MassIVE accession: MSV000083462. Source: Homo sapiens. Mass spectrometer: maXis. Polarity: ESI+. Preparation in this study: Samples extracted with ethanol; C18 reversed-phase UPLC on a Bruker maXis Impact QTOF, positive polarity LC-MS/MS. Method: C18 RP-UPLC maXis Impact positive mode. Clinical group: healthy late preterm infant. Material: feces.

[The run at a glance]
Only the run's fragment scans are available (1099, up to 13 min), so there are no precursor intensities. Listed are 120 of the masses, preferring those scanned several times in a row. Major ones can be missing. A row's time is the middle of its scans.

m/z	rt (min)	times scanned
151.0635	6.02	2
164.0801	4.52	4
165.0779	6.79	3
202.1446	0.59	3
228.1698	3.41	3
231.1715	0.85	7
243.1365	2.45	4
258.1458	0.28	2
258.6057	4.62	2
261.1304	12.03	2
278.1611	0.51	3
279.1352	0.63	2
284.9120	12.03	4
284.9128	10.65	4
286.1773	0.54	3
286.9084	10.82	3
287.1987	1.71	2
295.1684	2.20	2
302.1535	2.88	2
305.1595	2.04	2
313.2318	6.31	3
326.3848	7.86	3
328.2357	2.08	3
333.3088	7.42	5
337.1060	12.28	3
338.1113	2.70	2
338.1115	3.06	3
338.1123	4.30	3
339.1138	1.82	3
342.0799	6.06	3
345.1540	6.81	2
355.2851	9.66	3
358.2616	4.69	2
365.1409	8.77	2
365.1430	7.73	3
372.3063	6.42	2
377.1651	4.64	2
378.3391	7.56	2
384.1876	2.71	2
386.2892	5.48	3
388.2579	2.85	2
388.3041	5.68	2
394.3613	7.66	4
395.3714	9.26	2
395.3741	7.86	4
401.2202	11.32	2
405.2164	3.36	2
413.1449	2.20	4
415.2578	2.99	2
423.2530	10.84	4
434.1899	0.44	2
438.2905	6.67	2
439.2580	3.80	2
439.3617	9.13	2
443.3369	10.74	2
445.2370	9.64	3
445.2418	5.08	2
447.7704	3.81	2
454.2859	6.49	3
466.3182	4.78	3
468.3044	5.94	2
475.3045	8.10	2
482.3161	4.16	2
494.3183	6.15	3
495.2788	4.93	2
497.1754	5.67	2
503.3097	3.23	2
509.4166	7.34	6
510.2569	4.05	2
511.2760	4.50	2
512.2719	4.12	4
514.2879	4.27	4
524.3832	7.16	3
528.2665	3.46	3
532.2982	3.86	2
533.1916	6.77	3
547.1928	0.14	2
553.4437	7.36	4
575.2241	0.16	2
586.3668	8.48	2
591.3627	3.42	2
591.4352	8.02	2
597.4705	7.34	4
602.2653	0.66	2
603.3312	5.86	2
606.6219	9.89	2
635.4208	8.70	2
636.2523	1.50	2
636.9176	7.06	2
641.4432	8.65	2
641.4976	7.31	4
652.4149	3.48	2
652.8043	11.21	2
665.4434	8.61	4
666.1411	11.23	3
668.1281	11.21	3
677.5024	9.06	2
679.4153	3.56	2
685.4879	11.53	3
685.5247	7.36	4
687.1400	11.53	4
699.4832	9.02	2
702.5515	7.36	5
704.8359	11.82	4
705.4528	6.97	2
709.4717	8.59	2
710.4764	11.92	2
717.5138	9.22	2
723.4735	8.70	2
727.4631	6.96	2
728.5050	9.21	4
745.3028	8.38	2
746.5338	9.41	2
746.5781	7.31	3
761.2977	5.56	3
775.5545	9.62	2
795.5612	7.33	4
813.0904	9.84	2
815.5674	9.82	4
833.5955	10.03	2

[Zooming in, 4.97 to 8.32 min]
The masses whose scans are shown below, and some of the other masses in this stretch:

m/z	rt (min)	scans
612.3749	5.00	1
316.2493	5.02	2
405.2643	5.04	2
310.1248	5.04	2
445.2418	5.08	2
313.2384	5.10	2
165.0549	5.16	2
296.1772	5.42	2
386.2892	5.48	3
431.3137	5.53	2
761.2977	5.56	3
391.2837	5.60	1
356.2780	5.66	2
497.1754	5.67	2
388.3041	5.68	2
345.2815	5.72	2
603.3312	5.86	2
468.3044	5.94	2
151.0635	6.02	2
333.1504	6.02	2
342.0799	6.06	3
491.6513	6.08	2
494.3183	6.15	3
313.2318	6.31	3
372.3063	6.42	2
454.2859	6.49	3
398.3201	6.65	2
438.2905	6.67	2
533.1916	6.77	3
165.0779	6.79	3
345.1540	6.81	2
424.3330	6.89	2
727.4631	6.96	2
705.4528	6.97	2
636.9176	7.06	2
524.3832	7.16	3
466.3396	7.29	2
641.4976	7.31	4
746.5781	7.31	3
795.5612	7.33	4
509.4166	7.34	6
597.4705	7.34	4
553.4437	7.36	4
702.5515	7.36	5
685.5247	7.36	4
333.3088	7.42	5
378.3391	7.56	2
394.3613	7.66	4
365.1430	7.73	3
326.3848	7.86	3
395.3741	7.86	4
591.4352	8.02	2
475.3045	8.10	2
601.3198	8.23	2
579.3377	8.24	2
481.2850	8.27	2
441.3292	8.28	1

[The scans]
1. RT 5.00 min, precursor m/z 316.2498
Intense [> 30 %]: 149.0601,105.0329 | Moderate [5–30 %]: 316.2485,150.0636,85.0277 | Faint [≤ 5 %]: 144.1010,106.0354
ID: Best ion formula, uncertain: C17H34NO4+. (p = 0.69).
Peak assignments:
316.2485: C17H34NO4+ precursor
149.0601: C9H9O2+
105.0329: C7H5O+
85.0277: C4H5O2+

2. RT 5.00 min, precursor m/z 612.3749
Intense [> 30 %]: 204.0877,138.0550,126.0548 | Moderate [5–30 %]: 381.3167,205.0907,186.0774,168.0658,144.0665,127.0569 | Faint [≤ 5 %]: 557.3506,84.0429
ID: Ion C32H54NO10+, likely [M+H]+ of C32H53NO10; structure open. (p = 0.98). Class: Steroids and steroid derivatives.
Peak assignments:
381.3167: C27H41O+
204.0877: C8H14NO5+
186.0774: C8H12NO4+
168.0658: C8H10NO3+
144.0665: C6H10NO3+
138.0550: C7H8NO2+
126.0548: C6H8NO2+
Possible structures for C32H53NO10 [M+H]+ (probability):
0.17 CC(=O)NC1C(OC2CCC3(C)C(C2)C(O)C(O)C2C4CCC(C(C)CCC(=O)O)C4(C)CCC23)OC(CO)C(O)C1O
0.11 CC(=O)NC1C(OC2CCC3(C)C(C2)CC(O)C2C3CC(O)C3(C)C(C(C)CCC(=O)O)CCC23)OC(CO)C(O)C1O
0.06 CC(=O)NC1C(OC2C(O)C3C4CCC(C(C)CCC(=O)O)C4(C)CCC3C3(C)CCC(O)CC23)OC(CO)C(O)C1O (in silico)
0.66 something else

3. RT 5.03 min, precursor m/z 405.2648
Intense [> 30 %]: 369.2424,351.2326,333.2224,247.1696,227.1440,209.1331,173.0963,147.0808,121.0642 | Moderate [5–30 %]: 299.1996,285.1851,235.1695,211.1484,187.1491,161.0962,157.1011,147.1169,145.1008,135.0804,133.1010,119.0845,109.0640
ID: Ion C24H37O5+, likely [M+H]+ of C24H36O5; structure open. This scan alone may not settle the call. (p = 0.92).
Peak assignments:
369.2424: C24H33O3+
351.2326: C24H31O2+
333.2224: C24H29O+
299.1996: C20H27O2+
285.1851: C19H25O2+
247.1696: C16H23O2+
235.1695: C15H23O2+
227.1440: C16H19O+
211.1484: C16H19+
209.1331: C16H17+
187.1491: C14H19+
173.0963: C12H13O+
161.0962: C11H13O+
157.1011: C12H13+
147.1169: C11H15+
147.0808: C10H11O+
145.1008: C11H13+
135.0804: C9H11O+
133.1010: C10H13+
121.0642: C8H9O+
119.0845: C9H11+
109.0640: C7H9O+
Possible structures for C24H36O5 [M+H]+ (probability):
0.04 CC(CCC(=O)O)C1CCC2C3CCC4=CC(=O)CC(O)C4(C)C3CC(O)C12C
0.04 6beta,12alpha-Dihydroxy-3-oxochol-4-en-24-oic Acid, CC(CCC(=O)O)C1CCC2C3CC(O)C4=CC(=O)CCC4(C)C3CC(O)C12C
0.03 CC(CCC(=O)O)C1CCC2C3C(O)CC4CC(=O)C=CC4(C)C3CC(O)C12C (in silico)
0.89 something else

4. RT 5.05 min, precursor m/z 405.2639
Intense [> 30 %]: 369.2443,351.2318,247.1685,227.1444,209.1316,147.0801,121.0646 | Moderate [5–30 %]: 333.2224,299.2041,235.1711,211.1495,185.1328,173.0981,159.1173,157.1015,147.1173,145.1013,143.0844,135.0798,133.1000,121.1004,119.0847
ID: Ion C24H37O5+, likely [M+H]+ of C24H36O5; structure open. (p = 0.97). Class: Steroids and steroid derivatives.
Peak assignments:
369.2443: C24H33O3+
351.2318: C24H31O2+
333.2224: C24H29O+
247.1685: C16H23O2+
235.1711: C15H23O2+
227.1444: C16H19O+
211.1495: C16H19+
209.1316: C16H17+
185.1328: C14H17+
159.1173: C12H15+
157.1015: C12H13+
147.1173: C11H15+
147.0801: C10H11O+
145.1013: C11H13+
143.0844: C11H11+
135.0798: C9H11O+
133.1000: C10H13+
121.1004: C9H13+
121.0646: C8H9O+
119.0847: C9H11+
Possible structures for C24H36O5 [M+H]+ (probability):
0.22 CC(CCC(=O)O)C1CCC2C3CCC4=CC(=O)CC(O)C4(C)C3CC(O)C12C
0.12 7alpha,12alpha-dihydroxy-3-oxochol-4-en-24-oate, CC(CCC(=O)O)C1CCC2C3C(O)CC4=CC(=O)CCC4(C)C3CC(O)C12C
0.07 6beta,12alpha-Dihydroxy-3-oxochol-4-en-24-oic Acid, CC(CCC(=O)O)C1CCC2C3CC(O)C4=CC(=O)CCC4(C)C3CC(O)C12C
0.59 something else

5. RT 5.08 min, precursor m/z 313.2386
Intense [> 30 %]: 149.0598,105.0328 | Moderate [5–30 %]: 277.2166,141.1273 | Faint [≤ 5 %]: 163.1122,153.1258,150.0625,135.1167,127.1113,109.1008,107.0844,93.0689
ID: Composition C18H33O4+; not identified further. This scan alone may not settle the call. (p = 0.96).
Peak assignments:
277.2166: C18H29O2+
149.0598: C9H9O2+
141.1273: C9H17O+
135.1167: C10H15+
127.1113: C8H15O+
109.1008: C8H13+
107.0844: C8H11+
105.0328: C7H5O+

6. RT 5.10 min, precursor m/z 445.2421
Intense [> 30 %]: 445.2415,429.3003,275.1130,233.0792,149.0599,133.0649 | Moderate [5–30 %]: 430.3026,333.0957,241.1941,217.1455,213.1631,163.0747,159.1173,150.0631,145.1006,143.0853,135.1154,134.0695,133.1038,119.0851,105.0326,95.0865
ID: Fragments with one fitting formula: 95.0865 C7H11+.

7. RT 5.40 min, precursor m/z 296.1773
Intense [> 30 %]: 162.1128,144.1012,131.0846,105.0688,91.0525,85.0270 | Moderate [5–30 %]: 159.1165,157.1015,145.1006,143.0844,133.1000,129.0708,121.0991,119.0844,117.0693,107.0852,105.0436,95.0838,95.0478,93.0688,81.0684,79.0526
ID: Unknown.

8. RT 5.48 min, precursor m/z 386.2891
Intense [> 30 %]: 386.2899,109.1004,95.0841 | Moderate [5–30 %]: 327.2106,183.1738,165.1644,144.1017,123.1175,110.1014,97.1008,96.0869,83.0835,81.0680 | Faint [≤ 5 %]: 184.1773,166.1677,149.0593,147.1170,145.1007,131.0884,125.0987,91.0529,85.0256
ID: Ion C21H40NO5+, likely [M+H]+ of C21H39NO5; structure open. (p = 0.83).
Peak assignments:
183.1738: C12H23O+
165.1644: C12H21+
149.0593: C9H9O2+
147.1170: C11H15+
145.1007: C11H13+
144.1017: C7H14NO2+
123.1175: C9H15+
109.1004: C8H13+
97.1008: C7H13+
95.0841: C7H11+
91.0529: C7H7+
81.0680: C6H9+

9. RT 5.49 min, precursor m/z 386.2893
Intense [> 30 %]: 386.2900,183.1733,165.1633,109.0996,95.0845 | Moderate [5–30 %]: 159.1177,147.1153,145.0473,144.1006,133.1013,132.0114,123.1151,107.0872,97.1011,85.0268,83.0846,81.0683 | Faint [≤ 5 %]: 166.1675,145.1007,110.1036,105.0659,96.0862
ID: Probably CAR 14:1;O, C21H39NO5, as [M+H]+. This scan alone may not settle the call. (p = 0.73).
Peak assignments:
386.2900: C21H40NO5+ precursor
183.1733: C12H23O+
165.1633: C12H21+
159.1177: C12H15+
147.1153: C11H15+
145.1007: C11H13+
144.1006: C7H14NO2+
133.1013: C10H13+
123.1151: C9H15+
109.0996: C8H13+
107.0872: C8H11+
97.1011: C7H13+
95.0845: C7H11+
85.0268: C4H5O2+
83.0846: C6H11+
81.0683: C6H9+

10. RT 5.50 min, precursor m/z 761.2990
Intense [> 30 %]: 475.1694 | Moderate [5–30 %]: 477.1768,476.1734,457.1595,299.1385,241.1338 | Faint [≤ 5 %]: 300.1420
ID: Ion C39H45N4O12+, likely [M+H]+ of C39H44N4O12; structure open. (p = 0.89).
Peak assignments:
299.1385: C17H19N2O3+
241.1338: C15H17N2O+
Possible structures for C39H44N4O12 [M+H]+ (probability):
0.22 Bilirubin glucuronide, C=CC1=C(C)C(=Cc2[nH]c(Cc3[nH]c(C=C4NC(=O)C(C)=C4C=C)c(C)c3CCC(=O)O)c(CCC(=O)OC3OC(C(=O)O)C(O)C(O)C3O)c2C)NC1=O
0.13 mono(glucosyluronic acid)bilirubin, C=CC1=C(C)C(=Cc2[nH]c(Cc3[nH]c(C=C4NC(=O)C(C)=C4C=C)c(C)c3CCC(=O)OC3OC(C(=O)O)C(O)C(O)C3O)c(CCC(=O)O)c2C)NC1=O
0.12 C=CC1=C(C)C(=Cc2[nH]c(Cc3[nH]c(C=C4NC(=O)C(C)=C4C=C)c(C)c3CCC(=O)O)c(CCC(=O)OC3C(O)OC(C(=O)O)C(O)C3O)c2C)NC1=O
0.04 C=CC1=C(C)C(=Cc2[nH]c(Cc3[nH]c(C=C4NC(=O)C(C)=C4C=C)c(C)c3CCC(=O)OC3C(O)C(O)OC(C(=O)O)C3O)c(CCC(=O)O)c2C)NC1=O
0.03 C=CC1=C(C)C(=Cc2[nH]c(Cc3[nH]c(C=C4NC(=O)C(C)=C4C=C)c(C)c3CCC(=O)O)c(CCC(=O)OC3C(O)C(O)OC(C(=O)O)C3O)c2C)NC1=O
0.46 something else

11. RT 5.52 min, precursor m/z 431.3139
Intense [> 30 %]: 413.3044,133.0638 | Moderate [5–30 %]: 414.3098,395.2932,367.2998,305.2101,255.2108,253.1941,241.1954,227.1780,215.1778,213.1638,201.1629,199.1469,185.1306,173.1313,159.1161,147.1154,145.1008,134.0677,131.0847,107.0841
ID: Best ion formula, uncertain: C27H43O4+. This scan alone may not settle the call. (p = 0.85).
Peak assignments:
413.3044: C27H41O3+
395.2932: C27H39O2+
367.2998: C26H39O+
305.2101: C19H29O3+
255.2108: C19H27+
253.1941: C19H25+
241.1954: C18H25+
227.1780: C17H23+
215.1778: C16H23+
213.1638: C16H21+
201.1629: C15H21+
199.1469: C15H19+
185.1306: C14H17+
173.1313: C13H17+
159.1161: C12H15+
147.1154: C11H15+
145.1008: C11H13+
133.0638: C9H9O+
131.0847: C10H11+
107.0841: C8H11+

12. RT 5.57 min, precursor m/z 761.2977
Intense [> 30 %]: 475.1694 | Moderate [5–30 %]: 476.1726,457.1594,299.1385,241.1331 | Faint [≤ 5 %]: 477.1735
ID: Ion C39H45N4O12+, likely [M+H]+ of C39H44N4O12; structure open. (p = 0.89).
Peak assignments:
299.1385: C17H19N2O3+
241.1331: C15H17N2O+
Possible structures for C39H44N4O12 [M+H]+ (probability):
0.22 Bilirubin glucuronide, C=CC1=C(C)C(=Cc2[nH]c(Cc3[nH]c(C=C4NC(=O)C(C)=C4C=C)c(C)c3CCC(=O)O)c(CCC(=O)OC3OC(C(=O)O)C(O)C(O)C3O)c2C)NC1=O
0.13 mono(glucosyluronic acid)bilirubin, C=CC1=C(C)C(=Cc2[nH]c(Cc3[nH]c(C=C4NC(=O)C(C)=C4C=C)c(C)c3CCC(=O)OC3OC(C(=O)O)C(O)C(O)C3O)c(CCC(=O)O)c2C)NC1=O
0.12 C=CC1=C(C)C(=Cc2[nH]c(Cc3[nH]c(C=C4NC(=O)C(C)=C4C=C)c(C)c3CCC(=O)O)c(CCC(=O)OC3C(O)OC(C(=O)O)C(O)C3O)c2C)NC1=O
0.04 C=CC1=C(C)C(=Cc2[nH]c(Cc3[nH]c(C=C4NC(=O)C(C)=C4C=C)c(C)c3CCC(=O)OC3C(O)C(O)OC(C(=O)O)C3O)c(CCC(=O)O)c2C)NC1=O
0.03 C=CC1=C(C)C(=Cc2[nH]c(Cc3[nH]c(C=C4NC(=O)C(C)=C4C=C)c(C)c3CCC(=O)O)c(CCC(=O)OC3C(O)C(O)OC(C(=O)O)C3O)c2C)NC1=O
0.46 something else

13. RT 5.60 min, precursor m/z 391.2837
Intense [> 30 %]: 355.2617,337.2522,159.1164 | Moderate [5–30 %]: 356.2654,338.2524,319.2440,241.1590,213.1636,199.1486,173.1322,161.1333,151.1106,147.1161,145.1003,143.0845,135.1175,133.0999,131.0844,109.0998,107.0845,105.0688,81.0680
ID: Ion C24H39O4+, likely [M+H]+ of C24H38O4; structure open. (p = 0.78).
Peak assignments:
355.2617: C24H35O2+
337.2522: C24H33O+
319.2440: C24H31+
213.1636: C16H21+
199.1486: C15H19+
173.1322: C13H17+
161.1333: C12H17+
159.1164: C12H15+
151.1106: C10H15O+
147.1161: C11H15+
145.1003: C11H13+
143.0845: C11H11+
135.1175: C10H15+
133.0999: C10H13+
131.0844: C10H11+
109.0998: C8H13+
107.0845: C8H11+
105.0688: C8H9+
81.0680: C6H9+
Possible structures for C24H38O4 [M+H]+ (probability):
0.06 3beta,6beta-Dihydroxychol-4-en-24-oic Acid, CC(CCC(=O)O)C1CCC2C3CC(O)C4=CC(O)CCC4(C)C3CCC12C
0.06 3beta,7beta-Dihydroxychol-5-en-24-oic Acid, CC(CCC(=O)O)C1CCC2C3C(O)C=C4CC(O)CCC4(C)C3CCC12C
0.88 something else

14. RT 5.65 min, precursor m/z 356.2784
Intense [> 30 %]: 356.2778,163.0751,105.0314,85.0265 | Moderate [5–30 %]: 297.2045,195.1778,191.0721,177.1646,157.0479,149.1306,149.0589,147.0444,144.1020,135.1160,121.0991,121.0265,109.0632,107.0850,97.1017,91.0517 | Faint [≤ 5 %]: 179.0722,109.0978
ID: Best ion formula, uncertain: C20H38NO4+. This scan alone may not settle the call. (p = 0.82).
Peak assignments:
356.2778: C20H38NO4+ precursor
297.2045: C17H29O4+
177.1646: C13H21+
163.0751: C10H11O2+
157.0479: C7H9O4+
149.1306: C11H17+
149.0589: C9H9O2+
147.0444: C9H7O2+
144.1020: C7H14NO2+
135.1160: C10H15+
121.0265: C7H5O2+
109.0632: C7H9O+
107.0850: C8H11+
97.1017: C7H13+
85.0265: C4H5O2+

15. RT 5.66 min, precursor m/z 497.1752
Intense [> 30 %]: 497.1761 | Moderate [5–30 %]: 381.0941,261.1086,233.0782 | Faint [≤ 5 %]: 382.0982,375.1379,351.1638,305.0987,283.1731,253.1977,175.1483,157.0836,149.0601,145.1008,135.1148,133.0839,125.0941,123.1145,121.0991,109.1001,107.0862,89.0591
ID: Ion C25H30NaO9+, likely [M+Na]+ of C25H30O9; structure open. (p = 0.88). Class: Benzene and substituted derivatives.
Peak assignments:
497.1761: C25H30NaO9+ precursor
381.0941: C19H18NaO7+
375.1379: C18H24NaO7+
261.1086: C13H18NaO4+
253.1977: C19H25+
175.1483: C13H19+
157.0836: C6H14NaO3+
149.0601: C9H9O2+
145.1008: C11H13+
125.0941: C6H14NaO+
107.0862: C8H11+
89.0591: C4H9O2+

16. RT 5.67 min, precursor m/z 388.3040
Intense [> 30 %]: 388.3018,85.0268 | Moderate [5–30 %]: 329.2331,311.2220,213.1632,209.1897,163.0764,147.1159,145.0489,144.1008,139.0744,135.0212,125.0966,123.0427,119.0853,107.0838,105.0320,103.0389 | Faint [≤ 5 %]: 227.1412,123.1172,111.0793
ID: A weak lead: CAR 14:0;O, C21H41NO5, [M+H]+. This scan alone may not settle the call. (p = 0.56).
Peak assignments:
388.3018: C21H42NO5+ precursor
329.2331: C18H33O5+
311.2220: C18H31O4+
213.1632: C16H21+
209.1897: C14H25O+
163.0764: C10H11O2+
147.1159: C11H15+
145.0489: C6H9O4+
144.1008: C7H14NO2+
139.0744: C8H11O2+
125.0966: C8H13O+
123.1172: C9H15+
123.0427: C7H7O2+
119.0853: C9H11+
111.0793: C7H11O+
107.0838: C8H11+
105.0320: C7H5O+
103.0389: C4H7O3+
85.0268: C4H5O2+

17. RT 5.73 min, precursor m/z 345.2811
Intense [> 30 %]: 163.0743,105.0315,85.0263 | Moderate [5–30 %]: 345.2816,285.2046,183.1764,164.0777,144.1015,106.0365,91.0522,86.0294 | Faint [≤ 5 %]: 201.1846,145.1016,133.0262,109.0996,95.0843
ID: Best ion formula, uncertain: C19H38NO4+. What was isolated is the M+1 isotope of that ion. (p = 0.55)

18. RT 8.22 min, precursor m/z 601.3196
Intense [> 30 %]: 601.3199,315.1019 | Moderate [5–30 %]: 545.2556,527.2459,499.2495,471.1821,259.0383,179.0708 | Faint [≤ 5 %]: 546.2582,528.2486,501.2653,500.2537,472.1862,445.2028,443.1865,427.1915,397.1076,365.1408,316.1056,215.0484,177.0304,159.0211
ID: Mass differences fit C4H8 to 545.2556. Formula candidates: C37H45O7+, score 0.27.

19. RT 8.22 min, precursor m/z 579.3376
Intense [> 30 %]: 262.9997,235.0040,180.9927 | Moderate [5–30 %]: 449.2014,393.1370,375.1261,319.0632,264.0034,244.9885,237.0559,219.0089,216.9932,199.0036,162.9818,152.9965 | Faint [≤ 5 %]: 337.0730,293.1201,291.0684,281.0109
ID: Best ion formula, uncertain: C28H52O10P+. This scan alone may not settle the call.

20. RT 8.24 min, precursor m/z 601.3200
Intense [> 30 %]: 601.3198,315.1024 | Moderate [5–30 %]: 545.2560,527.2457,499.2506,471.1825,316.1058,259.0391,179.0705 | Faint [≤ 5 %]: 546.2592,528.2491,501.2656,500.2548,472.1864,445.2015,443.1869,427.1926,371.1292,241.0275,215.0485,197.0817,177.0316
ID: Mass differences fit C4H8 to 545.2560. Formula candidates: C37H45O7+, score 0.14.

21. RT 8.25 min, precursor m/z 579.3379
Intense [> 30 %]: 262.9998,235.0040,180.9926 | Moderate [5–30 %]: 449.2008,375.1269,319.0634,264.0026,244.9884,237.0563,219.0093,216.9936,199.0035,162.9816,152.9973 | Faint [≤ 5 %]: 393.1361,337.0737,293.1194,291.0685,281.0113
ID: Best ion formula, uncertain: C28H52O10P+. This scan alone may not settle the call.

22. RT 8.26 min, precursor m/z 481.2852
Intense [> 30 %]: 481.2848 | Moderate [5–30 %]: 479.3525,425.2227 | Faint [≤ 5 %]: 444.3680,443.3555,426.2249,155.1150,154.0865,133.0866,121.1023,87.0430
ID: Best ion formula, uncertain: C32H37N2O2+. This scan alone may not settle the call.

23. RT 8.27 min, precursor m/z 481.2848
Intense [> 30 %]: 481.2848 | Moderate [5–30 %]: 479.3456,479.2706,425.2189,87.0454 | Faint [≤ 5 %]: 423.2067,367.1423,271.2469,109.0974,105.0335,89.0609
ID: Best ion formula, uncertain: C32H37N2O2+. This scan alone may not settle the call. (p = 0.70).
Peak assignments:
481.2848: C32H37N2O2+ precursor
425.2189: C28H29N2O2+
423.2067: C28H27N2O2+
367.1423: C24H19N2O2+
105.0335: C7H5O+
87.0454: C4H7O2+
Possible structures for C32H36N2O2 [M+H]+ (probability):
0.06 4-[4-(4-butoxyanilino)phenyl]-N-(4-butoxyphenyl)aniline, CCCCOc1ccc(Nc2ccc(-c3ccc(Nc4ccc(OCCCC)cc4)cc3)cc2)cc1
0.05 CCCCn1c2cc3c(=O)c4c(C)cc(C)cc4n(CCCC)c3cc2c(=O)c2c(C)cc(C)cc21
0.03 2,5,9-tributyl-12H-quinolino[2,3-b]acridine-7,14-dione, CCCCc1ccc2[nH]c3cc4c(=O)c5cc(CCCC)ccc5n(CCCC)c4cc3c(=O)c2c1
0.86 something else

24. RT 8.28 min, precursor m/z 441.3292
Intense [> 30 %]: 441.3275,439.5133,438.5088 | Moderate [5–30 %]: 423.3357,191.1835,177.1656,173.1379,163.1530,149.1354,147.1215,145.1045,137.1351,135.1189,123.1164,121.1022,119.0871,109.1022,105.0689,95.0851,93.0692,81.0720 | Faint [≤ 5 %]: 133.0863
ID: Fragments with one fitting formula: 121.1022 C9H13+, 109.1022 C8H13+.

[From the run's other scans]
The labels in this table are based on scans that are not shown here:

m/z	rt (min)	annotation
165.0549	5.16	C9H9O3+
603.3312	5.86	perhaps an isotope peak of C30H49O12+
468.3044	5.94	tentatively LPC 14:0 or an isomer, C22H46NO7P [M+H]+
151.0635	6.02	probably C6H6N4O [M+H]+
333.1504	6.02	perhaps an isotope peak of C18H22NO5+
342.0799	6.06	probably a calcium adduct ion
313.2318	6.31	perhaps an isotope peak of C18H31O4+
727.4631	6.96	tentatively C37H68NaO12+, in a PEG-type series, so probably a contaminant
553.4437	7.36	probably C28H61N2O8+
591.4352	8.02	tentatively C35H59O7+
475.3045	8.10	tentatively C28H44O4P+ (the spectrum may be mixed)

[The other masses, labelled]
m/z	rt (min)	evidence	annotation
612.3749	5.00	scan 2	probably C32H53NO10 [M+H]+
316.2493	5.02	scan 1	tentatively C17H34NO4+
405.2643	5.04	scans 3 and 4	probably C24H36O5 [M+H]+
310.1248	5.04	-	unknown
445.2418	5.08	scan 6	unknown
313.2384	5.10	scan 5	probably C18H33O4+
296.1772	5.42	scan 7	unknown
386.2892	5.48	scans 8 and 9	likely CAR 14:1;O, C21H39NO5 [M+H]+
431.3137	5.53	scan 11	tentatively C27H43O4+
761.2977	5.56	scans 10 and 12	probably C39H44N4O12 [M+H]+
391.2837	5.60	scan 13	probably C24H38O4 [M+H]+
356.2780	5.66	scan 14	tentatively C20H38NO4+
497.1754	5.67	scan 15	probably C25H30O9 [M+Na]+
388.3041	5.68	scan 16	tentatively CAR 14:0;O, C21H41NO5 [M+H]+
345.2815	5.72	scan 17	perhaps an isotope peak of C19H38NO4+
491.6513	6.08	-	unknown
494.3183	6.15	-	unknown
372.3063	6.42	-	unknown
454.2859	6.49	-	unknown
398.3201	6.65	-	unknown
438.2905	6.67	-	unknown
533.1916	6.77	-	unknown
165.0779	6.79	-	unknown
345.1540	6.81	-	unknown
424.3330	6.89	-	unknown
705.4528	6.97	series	probably an ethoxylated polymer, one of a series with steps of C2H4O
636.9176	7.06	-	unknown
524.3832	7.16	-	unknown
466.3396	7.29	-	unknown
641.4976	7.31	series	probably an ethoxylated polymer, one of a series with steps of C2H4O
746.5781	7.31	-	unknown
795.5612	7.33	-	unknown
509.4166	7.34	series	probably an ethoxylated polymer, one of a series with steps of C2H4O
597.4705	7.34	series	probably an ethoxylated polymer, one of a series with steps of C2H4O
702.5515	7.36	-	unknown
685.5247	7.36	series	probably an ethoxylated polymer, one of a series with steps of C2H4O
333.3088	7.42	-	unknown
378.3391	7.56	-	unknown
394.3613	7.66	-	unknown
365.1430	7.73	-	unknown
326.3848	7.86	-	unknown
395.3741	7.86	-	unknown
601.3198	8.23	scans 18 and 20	unknown
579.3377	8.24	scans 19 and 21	tentatively C28H52O10P+
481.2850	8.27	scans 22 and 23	tentatively C32H37N2O2+
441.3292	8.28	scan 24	unknown